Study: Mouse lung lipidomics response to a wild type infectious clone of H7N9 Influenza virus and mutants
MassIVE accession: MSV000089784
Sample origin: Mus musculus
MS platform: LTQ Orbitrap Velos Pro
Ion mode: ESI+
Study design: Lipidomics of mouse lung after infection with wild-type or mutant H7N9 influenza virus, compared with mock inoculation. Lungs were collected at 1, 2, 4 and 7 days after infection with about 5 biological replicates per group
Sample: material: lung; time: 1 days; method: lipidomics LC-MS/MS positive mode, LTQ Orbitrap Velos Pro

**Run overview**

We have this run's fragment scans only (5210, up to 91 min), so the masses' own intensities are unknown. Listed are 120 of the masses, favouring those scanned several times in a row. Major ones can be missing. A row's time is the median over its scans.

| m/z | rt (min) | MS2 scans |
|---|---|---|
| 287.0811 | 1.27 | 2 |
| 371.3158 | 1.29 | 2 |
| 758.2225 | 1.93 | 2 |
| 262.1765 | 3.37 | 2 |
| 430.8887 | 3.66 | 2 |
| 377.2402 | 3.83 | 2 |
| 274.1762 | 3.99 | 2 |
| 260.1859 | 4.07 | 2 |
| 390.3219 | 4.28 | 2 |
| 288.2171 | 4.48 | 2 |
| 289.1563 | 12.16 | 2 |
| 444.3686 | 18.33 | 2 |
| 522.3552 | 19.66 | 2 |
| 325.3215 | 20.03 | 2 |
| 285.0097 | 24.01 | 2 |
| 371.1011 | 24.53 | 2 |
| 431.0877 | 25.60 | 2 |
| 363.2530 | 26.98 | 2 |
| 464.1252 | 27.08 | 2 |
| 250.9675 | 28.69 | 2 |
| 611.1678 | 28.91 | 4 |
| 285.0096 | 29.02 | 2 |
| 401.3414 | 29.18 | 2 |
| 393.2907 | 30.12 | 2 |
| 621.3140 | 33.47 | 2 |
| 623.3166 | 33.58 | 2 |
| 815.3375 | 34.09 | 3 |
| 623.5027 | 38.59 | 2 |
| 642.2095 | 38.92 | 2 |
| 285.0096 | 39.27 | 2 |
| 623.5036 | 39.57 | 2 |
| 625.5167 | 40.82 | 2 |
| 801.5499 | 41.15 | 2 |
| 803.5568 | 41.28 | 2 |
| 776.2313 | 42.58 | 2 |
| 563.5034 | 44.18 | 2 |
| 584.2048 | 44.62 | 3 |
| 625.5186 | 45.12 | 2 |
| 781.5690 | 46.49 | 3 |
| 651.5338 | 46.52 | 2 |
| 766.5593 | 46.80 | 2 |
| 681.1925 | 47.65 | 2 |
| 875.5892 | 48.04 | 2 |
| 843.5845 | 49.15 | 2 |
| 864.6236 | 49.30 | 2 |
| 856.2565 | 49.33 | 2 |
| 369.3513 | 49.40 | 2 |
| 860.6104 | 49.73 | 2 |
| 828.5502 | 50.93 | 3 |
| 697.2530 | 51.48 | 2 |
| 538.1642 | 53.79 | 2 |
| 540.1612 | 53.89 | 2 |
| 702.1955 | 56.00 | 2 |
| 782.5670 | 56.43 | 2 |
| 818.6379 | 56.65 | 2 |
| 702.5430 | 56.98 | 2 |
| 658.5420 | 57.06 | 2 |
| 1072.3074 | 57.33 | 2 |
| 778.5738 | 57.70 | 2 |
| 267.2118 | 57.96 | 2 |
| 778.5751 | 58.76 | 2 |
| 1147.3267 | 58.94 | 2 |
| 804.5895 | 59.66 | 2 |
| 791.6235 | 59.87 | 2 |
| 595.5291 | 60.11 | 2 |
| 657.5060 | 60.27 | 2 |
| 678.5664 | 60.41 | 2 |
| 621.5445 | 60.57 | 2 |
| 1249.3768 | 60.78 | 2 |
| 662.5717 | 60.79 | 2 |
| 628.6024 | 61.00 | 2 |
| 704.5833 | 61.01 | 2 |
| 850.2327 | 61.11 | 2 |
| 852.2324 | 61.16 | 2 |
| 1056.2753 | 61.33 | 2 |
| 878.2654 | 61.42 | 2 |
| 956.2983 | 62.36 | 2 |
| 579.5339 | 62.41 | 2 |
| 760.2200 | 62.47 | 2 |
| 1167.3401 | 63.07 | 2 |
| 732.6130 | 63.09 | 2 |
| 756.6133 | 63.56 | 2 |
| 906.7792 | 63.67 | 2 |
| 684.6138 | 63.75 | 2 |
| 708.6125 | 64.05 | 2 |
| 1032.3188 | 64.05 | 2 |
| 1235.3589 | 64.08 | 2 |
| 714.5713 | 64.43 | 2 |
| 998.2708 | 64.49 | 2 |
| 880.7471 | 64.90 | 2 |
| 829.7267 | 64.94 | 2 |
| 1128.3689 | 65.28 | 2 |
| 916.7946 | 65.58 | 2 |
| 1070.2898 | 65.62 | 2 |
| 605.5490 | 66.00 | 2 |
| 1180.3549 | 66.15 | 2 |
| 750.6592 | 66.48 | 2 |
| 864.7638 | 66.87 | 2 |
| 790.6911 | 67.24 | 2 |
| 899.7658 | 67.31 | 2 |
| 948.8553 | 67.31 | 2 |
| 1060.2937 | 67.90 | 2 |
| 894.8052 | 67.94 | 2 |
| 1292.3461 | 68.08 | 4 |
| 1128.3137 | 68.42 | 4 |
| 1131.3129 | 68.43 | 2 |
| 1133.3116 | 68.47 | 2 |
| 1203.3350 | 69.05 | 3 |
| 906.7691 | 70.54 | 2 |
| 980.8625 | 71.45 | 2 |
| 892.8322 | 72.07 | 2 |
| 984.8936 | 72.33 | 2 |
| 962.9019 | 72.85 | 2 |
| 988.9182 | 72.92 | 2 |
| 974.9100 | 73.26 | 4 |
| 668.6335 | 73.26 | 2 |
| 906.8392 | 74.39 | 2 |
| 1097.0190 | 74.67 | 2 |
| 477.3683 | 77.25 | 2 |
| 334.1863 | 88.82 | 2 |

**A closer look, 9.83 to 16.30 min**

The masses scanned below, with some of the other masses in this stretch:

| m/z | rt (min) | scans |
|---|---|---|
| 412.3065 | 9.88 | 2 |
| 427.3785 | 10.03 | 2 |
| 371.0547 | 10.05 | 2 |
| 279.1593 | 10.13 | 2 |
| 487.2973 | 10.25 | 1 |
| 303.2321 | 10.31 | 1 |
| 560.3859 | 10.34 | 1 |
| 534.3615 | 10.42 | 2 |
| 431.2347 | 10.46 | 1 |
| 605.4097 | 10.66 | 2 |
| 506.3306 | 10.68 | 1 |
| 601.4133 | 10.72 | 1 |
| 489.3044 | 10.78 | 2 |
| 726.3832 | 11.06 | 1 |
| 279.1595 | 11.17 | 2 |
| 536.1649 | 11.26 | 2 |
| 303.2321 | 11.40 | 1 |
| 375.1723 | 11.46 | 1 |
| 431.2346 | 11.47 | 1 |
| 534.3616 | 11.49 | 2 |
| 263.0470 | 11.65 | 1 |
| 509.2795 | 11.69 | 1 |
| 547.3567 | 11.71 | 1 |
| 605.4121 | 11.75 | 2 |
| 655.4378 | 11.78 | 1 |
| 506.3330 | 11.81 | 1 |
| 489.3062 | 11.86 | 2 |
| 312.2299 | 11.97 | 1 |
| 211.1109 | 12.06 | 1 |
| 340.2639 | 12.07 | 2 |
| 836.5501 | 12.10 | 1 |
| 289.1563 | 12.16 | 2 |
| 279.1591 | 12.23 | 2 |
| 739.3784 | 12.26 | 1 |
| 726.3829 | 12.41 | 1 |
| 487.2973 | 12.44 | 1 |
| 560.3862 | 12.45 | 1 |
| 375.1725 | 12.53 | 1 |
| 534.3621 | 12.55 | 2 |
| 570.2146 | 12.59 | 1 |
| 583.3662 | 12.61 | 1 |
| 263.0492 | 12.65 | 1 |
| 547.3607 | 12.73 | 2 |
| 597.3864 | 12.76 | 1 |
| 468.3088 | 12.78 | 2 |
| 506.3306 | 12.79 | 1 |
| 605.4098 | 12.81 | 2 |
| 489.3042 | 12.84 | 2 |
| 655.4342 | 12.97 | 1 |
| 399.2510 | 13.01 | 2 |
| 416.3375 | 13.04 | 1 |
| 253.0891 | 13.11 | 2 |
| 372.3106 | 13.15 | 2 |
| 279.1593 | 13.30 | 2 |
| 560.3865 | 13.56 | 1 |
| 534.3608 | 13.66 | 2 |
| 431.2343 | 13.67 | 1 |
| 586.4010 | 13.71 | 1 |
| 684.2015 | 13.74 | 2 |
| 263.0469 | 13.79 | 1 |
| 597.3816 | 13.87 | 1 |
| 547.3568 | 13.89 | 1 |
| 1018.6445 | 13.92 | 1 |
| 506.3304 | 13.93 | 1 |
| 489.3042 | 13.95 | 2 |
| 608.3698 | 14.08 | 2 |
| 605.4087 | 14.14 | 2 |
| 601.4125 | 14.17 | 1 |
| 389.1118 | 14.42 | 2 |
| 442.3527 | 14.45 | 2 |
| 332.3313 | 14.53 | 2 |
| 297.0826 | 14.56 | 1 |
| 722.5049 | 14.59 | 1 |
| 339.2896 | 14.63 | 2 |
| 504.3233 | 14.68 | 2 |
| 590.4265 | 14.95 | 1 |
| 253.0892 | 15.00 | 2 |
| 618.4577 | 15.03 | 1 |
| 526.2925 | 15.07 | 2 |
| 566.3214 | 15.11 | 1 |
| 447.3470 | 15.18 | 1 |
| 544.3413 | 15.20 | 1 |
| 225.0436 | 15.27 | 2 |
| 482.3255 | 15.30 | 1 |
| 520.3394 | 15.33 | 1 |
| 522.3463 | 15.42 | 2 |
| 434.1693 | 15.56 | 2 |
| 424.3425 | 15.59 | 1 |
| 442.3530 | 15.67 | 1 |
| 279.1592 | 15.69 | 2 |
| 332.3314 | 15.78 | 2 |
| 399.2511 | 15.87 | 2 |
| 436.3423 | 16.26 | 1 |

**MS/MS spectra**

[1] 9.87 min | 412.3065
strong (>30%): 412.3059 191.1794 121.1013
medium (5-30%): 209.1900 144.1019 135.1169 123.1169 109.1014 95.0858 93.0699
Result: A weak lead: CAR 16:2;O, C23H41NO5, [M+H]+.

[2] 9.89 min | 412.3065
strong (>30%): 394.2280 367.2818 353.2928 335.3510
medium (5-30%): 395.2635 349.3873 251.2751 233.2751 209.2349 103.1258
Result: The ion is C23H42NO5+. A better scan would help confirm this.

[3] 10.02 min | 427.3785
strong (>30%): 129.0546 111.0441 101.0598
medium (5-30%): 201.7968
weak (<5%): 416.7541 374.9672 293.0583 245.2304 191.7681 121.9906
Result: Likely formula C26H50O4 ([M+H]+, ion C26H51O4+).
Structure candidates for C26H50O4 [M+H]+, most likely first:
  bis(8-methylnonyl) hexanedioate, CC(C)CCCCCCCOC(=O)CCCCC(=O)OCCCCCCCC(C)C, p=0.21
  didecyl hexanedioate, CCCCCCCCCCOC(=O)CCCCC(=O)OCCCCCCCCCC, p=0.08
  bis(5-methyl-2-propan-2-ylhexyl) hexanedioate, CC(C)CCC(COC(=O)CCCCC(=O)OCC(CCC(C)C)C(C)C)C(C)C, p=0.03
  other, p=0.68

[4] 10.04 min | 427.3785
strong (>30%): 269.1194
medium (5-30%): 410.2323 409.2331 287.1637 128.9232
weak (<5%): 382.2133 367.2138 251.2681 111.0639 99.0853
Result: The ion is C26H51O4+. A better scan would help confirm this. Much of the strong signal is not assigned to this ion.

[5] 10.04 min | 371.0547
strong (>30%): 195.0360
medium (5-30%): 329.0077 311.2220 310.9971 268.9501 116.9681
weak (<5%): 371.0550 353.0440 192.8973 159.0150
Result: Reads as metal adduct ion.

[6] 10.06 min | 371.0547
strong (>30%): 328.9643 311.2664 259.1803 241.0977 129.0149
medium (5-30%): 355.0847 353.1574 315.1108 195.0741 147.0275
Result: Reads as metal adduct ion. A better scan would help confirm this.

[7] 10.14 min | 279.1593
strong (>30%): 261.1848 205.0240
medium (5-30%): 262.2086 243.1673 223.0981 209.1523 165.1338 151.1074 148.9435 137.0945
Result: Losses from the precursor: C4H8 to 223.0981. The ion is C16H23O4+. A better scan would help confirm this. Much of the strong signal is not assigned to this ion.

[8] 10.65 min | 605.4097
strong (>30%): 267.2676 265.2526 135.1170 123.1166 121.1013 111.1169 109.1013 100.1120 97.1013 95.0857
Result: By mass alone: 123.1166 C9H15+, 111.1169 C8H15+, 109.1013 C8H13+, 97.1013 C7H13+, 95.0857 C7H11+. Formula candidates: C41H53N2O2+, score 0.70. The first would be C41H52N2O2 as [M+H]+. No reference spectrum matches.

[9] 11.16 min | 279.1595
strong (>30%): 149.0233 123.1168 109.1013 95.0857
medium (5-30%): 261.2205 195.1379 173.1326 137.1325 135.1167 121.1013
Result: Likely formula C16H22O4 ([M+H]+, ion C16H23O4+).

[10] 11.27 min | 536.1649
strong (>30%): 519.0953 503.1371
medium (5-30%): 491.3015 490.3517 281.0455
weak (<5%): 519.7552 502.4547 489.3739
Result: Reads as siloxane background ion. A better scan would help confirm this.

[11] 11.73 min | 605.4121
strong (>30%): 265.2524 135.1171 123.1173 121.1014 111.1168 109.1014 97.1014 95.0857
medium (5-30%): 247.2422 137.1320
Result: By mass alone: 135.1171 C10H15+, 121.1014 C9H13+, 109.1014 C8H13+, 97.1014 C7H13+, 95.0857 C7H11+. Formula: undetermined. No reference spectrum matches.

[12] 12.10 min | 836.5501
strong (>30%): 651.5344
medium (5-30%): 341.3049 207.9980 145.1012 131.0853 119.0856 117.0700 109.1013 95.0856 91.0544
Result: By mass alone: 131.0853 C10H11+, 119.0856 C9H11+, 109.1013 C8H13+, 95.0856 C7H11+, 91.0544 C7H7+. Formula: undetermined. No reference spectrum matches.

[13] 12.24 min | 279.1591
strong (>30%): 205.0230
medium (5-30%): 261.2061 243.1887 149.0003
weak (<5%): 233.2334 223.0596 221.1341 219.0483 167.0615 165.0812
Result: The ion is C16H23O4+. A better scan would help confirm this. Much of the strong signal is not assigned to this ion.

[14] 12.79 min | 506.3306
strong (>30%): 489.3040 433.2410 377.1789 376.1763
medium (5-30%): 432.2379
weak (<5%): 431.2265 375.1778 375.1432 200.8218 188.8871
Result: Losses from the precursor: NH3 to 489.3040. Formula: undetermined. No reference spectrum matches.

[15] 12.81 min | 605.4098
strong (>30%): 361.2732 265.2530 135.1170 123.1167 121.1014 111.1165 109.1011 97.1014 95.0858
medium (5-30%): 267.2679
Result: By mass alone: 135.1170 C10H15+, 123.1167 C9H15+, 109.1011 C8H13+, 97.1014 C7H13+, 95.0858 C7H11+. Formula: undetermined. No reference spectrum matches.

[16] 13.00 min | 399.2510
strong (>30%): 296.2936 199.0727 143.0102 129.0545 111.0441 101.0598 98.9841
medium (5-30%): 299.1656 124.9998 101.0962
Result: Likely Tri(butoxyethyl)phosphate, CCCCOCCOP(=O)(OCCOCCCC)OCCOCCCC or a close isomer (C18H39O7P, [M+H]+).
Structure candidates for C18H39O7P [M+H]+, most likely first:
  Tri(butoxyethyl)phosphate, CCCCOCCOP(=O)(OCCOCCCC)OCCOCCCC, p=0.42
  other, p=0.58

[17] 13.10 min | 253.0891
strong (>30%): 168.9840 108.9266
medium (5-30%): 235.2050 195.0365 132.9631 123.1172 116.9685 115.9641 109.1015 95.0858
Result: By mass alone: 123.1172 C9H15+, 109.1015 C8H13+, 95.0858 C7H11+. Formula: undetermined. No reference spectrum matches.

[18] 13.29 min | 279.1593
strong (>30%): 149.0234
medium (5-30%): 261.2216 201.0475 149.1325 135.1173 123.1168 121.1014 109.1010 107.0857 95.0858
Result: Likely formula C16H22O4 ([M+H]+, ion C16H23O4+).

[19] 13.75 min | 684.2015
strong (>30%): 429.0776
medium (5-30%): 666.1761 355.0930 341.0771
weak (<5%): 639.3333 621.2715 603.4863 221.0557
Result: Reads as siloxane background ion. A better scan would help confirm this.

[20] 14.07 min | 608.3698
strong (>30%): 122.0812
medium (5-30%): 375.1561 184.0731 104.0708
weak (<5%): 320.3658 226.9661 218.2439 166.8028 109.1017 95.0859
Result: By mass alone: 122.0812 C4H12NO3+, 104.0708 C4H10NO2+. Formula: undetermined. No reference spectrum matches.

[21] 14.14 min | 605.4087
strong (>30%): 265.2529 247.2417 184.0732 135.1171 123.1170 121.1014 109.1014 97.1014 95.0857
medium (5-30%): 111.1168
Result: By mass alone: 123.1170 C9H15+, 121.1014 C9H13+, 109.1014 C8H13+, 97.1014 C7H13+, 95.0857 C7H11+. Formula candidates: C32H61O8S+, score 0.57. The first would be C32H60O8S as [M+H]+. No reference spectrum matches.

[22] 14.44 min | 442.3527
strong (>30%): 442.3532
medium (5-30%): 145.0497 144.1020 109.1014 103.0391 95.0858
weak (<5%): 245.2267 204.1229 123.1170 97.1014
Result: Ion formula probably C25H48NO5+.

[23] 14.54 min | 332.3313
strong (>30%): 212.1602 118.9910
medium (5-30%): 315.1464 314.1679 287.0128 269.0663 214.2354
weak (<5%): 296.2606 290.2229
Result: The ion is C23H42N+. A better scan would help confirm this. Much of the strong signal is not assigned to this ion.

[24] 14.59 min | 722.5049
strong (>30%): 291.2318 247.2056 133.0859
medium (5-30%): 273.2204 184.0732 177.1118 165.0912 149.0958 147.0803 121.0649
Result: Tentatively CCCCCCCCCc1ccc(OCCOCCOCCOCCOCCOCCOCCOCCOCCOCCOCCO)cc1 or a related isomer (C37H68O12, [M+NH4]+). Class: Phenol ethers.
Structure candidates for C37H68O12 [M+NH4]+, most likely first:
  CCCCCCCCCc1ccc(OCCOCCOCCOCCOCCOCCOCCOCCOCCOCCOCCO)cc1, p=0.22
  CCCCCCC(C)(C)c1ccc(OCCOCCOCCOCCOCCOCCOCCOCCOCCOCCOCCO)cc1, p=0.05
  CCC(C)CCC(CC)c1ccc(OCCOCCOCCOCCOCCOCCOCCOCCOCCOCCOCCO)cc1, p=0.05
  CCCCCC(C)(CC)c1ccc(OCCOCCOCCOCCOCCOCCOCCOCCOCCOCCOCCO)cc1, p=0.04
  other, p=0.64

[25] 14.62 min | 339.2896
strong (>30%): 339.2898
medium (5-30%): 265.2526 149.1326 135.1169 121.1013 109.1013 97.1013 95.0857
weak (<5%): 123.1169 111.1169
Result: Likely formula C21H40O4 ([M+H-H2O]+, ion C21H39O3+).

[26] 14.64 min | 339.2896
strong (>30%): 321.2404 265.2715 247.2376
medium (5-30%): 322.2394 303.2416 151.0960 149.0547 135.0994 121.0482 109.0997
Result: The ion is C21H39O3+. A better scan would help confirm this. Much of the strong signal is not assigned to this ion.

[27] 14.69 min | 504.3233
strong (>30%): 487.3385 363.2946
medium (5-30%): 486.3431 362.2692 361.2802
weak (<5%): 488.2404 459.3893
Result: Ion formula probably C29H47NO4P+. Another ion of the same compound would help confirm this. Much of the strong signal is not assigned to this ion.

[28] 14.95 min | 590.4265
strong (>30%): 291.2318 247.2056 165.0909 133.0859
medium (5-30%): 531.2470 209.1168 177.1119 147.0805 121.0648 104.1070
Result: Tentatively CCCCCCCCCc1ccc(OCCOCCOCCOCCOCCOCCOCCOCCO)cc1 or a related isomer (C31H56O9, [M+NH4]+).
Structure candidates for C31H56O9 [M+NH4]+, most likely first:
  CCCCCCCCCc1ccc(OCCOCCOCCOCCOCCOCCOCCOCCO)cc1, p=0.23
  CCCCCCC(C)(C)c1ccc(OCCOCCOCCOCCOCCOCCOCCOCCO)cc1, p=0.08
  CCCCC(CCCC)c1ccc(OCCOCCOCCOCCOCCOCCOCCOCCO)cc1, p=0.04
  CCC(C)CCC(CC)c1ccc(OCCOCCOCCOCCOCCOCCOCCOCCO)cc1, p=0.04
  other, p=0.61

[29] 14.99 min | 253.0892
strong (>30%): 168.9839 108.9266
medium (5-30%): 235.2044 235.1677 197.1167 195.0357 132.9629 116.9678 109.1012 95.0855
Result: By mass alone: 109.1012 C8H13+, 95.0855 C7H11+. Formula: undetermined. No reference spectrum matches.

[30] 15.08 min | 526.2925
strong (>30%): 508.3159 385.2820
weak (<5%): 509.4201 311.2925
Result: The ion is C27H45NO7P+. A better scan would help confirm this. Much of the strong signal is not assigned to this ion.

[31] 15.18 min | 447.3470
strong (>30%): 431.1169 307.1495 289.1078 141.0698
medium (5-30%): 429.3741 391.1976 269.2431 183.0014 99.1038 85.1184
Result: Ion formula probably C28H47O4+. Much of the strong signal is not assigned to this ion.

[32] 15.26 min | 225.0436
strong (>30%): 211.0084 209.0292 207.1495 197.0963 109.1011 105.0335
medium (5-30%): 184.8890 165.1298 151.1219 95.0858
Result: Formula: undetermined. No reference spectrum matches.

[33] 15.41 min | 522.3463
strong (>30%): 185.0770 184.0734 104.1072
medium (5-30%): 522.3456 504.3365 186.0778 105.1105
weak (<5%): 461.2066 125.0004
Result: Probably LPC 18:2, C26H50NO7P, as [M+H]+. What was isolated is the M+2 isotope of that ion.

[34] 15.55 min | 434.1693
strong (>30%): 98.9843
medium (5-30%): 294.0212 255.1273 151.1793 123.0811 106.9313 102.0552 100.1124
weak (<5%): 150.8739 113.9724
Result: By mass alone: 123.0811 C8H11O+, 102.0552 C4H8NO2+, 100.1124 C6H14N+. Formula: undetermined. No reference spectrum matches.

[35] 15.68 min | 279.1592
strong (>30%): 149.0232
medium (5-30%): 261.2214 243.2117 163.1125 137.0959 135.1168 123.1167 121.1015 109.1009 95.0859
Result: Likely formula C16H22O4 ([M+H]+, ion C16H23O4+).
Structure candidates for C16H22O4 [M+H]+, most likely first:
  Dibutyl phthalate, CCCCOC(=O)c1ccccc1C(=O)OCCCC, p=0.20
  Diisobutyl phthalate, CC(C)COC(=O)c1ccccc1C(=O)OCC(C)C, p=0.11
  MEHP, CCCCC(CC)COC(=O)c1ccccc1C(=O)O, p=0.06
  Octyl hydrogen phthalate, CCCCCCCCOC(=O)c1ccccc1C(=O)O, p=0.04
  other, p=0.59

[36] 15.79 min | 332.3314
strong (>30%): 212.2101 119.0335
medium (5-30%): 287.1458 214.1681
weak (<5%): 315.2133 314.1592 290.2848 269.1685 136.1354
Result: The ion is C23H42N+. A better scan would help confirm this. Much of the strong signal is not assigned to this ion.

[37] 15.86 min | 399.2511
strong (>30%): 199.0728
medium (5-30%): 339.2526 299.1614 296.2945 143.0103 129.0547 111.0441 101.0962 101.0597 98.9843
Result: Likely Tri(butoxyethyl)phosphate, CCCCOCCOP(=O)(OCCOCCCC)OCCOCCCC or a close isomer (C18H39O7P, [M+H]+).
Structure candidates for C18H39O7P [M+H]+, most likely first:
  Tri(butoxyethyl)phosphate, CCCCOCCOP(=O)(OCCOCCCC)OCCOCCCC, p=0.44
  other, p=0.56

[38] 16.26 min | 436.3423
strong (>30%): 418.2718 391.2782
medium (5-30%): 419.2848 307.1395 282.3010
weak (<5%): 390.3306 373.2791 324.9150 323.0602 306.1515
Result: Ion formula probably C26H46NO4+. A better scan would help confirm this. Much of the strong signal is not assigned to this ion.

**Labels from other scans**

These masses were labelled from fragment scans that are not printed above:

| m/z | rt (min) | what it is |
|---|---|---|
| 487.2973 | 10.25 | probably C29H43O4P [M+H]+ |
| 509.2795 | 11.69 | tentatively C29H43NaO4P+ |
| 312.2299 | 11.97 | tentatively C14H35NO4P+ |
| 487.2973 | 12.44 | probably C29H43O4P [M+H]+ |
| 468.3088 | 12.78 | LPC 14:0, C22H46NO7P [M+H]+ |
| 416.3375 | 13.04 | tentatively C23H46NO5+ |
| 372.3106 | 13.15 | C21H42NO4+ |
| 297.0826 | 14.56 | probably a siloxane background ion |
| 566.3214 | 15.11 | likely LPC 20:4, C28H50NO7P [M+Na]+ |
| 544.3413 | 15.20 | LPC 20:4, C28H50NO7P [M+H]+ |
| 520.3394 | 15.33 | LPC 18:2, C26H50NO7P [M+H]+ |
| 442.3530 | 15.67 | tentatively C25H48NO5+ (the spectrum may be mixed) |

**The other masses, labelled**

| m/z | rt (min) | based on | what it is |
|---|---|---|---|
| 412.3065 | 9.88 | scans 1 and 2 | tentatively CAR 16:2;O, C23H41NO5 [M+H]+ |
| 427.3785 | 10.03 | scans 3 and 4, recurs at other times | probably C26H50O4 [M+H]+ (perhaps background, or a peak's tail) |
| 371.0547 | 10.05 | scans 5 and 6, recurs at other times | probably a metal adduct ion (perhaps background, or a peak's tail) |
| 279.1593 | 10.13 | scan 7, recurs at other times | probably C16H23O4+ (the spectrum may be mixed) (perhaps background, or a peak's tail) |
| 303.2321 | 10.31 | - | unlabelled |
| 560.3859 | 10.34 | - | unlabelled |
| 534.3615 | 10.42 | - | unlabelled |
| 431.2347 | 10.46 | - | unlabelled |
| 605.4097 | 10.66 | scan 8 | unlabelled |
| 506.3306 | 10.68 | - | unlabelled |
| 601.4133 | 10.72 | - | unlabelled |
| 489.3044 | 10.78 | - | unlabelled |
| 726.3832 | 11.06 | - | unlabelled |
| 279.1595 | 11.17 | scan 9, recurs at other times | probably C16H22O4 [M+H]+ (perhaps background, or a peak's tail) |
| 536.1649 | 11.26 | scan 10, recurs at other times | probably a siloxane background ion (perhaps background, or a peak's tail) |
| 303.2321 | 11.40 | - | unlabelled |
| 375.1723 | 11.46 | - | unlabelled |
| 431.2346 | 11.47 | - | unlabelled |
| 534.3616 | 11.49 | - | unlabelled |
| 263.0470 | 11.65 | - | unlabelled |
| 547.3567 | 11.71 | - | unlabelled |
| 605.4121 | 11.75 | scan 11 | unlabelled |
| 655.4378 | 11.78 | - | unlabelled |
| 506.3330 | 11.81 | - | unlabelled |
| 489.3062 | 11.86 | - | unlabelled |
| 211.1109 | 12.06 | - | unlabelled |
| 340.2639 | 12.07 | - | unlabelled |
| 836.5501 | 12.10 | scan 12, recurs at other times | unlabelled (perhaps background, or a peak's tail) |
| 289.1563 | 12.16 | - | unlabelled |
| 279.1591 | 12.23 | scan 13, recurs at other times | probably C16H23O4+ (the spectrum may be mixed) (perhaps background, or a peak's tail) |
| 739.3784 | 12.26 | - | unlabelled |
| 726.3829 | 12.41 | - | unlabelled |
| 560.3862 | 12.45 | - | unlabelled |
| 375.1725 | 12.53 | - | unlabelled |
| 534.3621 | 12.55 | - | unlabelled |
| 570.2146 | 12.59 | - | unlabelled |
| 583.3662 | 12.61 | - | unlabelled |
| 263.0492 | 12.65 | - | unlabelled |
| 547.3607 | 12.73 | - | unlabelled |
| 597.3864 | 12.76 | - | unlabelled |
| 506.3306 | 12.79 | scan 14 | unlabelled |
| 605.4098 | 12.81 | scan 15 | unlabelled |
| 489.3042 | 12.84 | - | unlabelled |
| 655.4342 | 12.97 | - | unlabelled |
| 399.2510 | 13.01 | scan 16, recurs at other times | likely Tri(butoxyethyl)phosphate or an isomer, C18H39O7P [M+H]+, usually a lab contaminant (perhaps background, or a peak's tail) |
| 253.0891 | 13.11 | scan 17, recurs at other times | unlabelled (perhaps background, or a peak's tail) |
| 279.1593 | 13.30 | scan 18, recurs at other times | probably C16H22O4 [M+H]+ (perhaps background, or a peak's tail) |
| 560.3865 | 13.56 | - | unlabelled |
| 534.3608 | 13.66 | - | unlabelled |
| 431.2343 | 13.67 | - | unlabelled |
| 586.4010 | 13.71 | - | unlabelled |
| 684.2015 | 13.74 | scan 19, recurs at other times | probably a siloxane background ion (perhaps background, or a peak's tail) |
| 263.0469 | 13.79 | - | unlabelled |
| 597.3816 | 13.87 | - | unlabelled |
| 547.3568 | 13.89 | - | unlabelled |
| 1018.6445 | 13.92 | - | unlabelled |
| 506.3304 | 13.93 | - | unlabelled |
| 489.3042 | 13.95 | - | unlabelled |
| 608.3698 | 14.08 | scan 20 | unlabelled |
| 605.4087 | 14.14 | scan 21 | unlabelled |
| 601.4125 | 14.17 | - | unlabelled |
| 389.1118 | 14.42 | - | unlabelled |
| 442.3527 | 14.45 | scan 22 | tentatively C25H48NO5+ |
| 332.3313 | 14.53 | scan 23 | probably C23H42N+ (the spectrum may be mixed) |
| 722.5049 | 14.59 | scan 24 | tentatively CCCCCCCCCc1ccc(OCCOCCOCCOCCOCCOCCOCCOCCOCCOCCOCCO)cc1 or an isomer, C37H68O12 [M+NH4]+, usually a lab contaminant |
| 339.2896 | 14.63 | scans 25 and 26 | probably C21H40O4 [M+H-H2O]+ |
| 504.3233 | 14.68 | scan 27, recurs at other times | tentatively C29H47NO4P+ (the spectrum may be mixed) (perhaps background, or a peak's tail) |
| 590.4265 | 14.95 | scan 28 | tentatively CCCCCCCCCc1ccc(OCCOCCOCCOCCOCCOCCOCCOCCO)cc1 or an isomer, C31H56O9 [M+NH4]+, usually a lab contaminant |
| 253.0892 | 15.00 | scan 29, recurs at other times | unlabelled (perhaps background, or a peak's tail) |
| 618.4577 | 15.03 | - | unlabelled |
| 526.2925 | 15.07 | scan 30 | probably C27H45NO7P+ (the spectrum may be mixed) |
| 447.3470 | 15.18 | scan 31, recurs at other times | tentatively C28H47O4+ (the spectrum may be mixed) (perhaps background, or a peak's tail) |
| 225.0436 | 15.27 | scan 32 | unlabelled |
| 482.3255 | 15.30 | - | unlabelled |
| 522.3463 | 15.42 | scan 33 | perhaps an isotope peak of C26H51NO7P+ |
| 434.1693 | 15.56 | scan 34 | unlabelled |
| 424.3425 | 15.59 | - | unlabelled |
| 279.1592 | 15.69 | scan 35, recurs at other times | probably C16H22O4 [M+H]+ (perhaps background, or a peak's tail) |
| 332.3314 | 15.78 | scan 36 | probably C23H42N+ (the spectrum may be mixed) |
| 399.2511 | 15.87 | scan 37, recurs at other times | likely Tri(butoxyethyl)phosphate or an isomer, C18H39O7P [M+H]+, usually a lab contaminant (perhaps background, or a peak's tail) |
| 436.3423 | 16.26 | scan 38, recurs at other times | tentatively C26H46NO4+ (the spectrum may be mixed) (perhaps background, or a peak's tail) |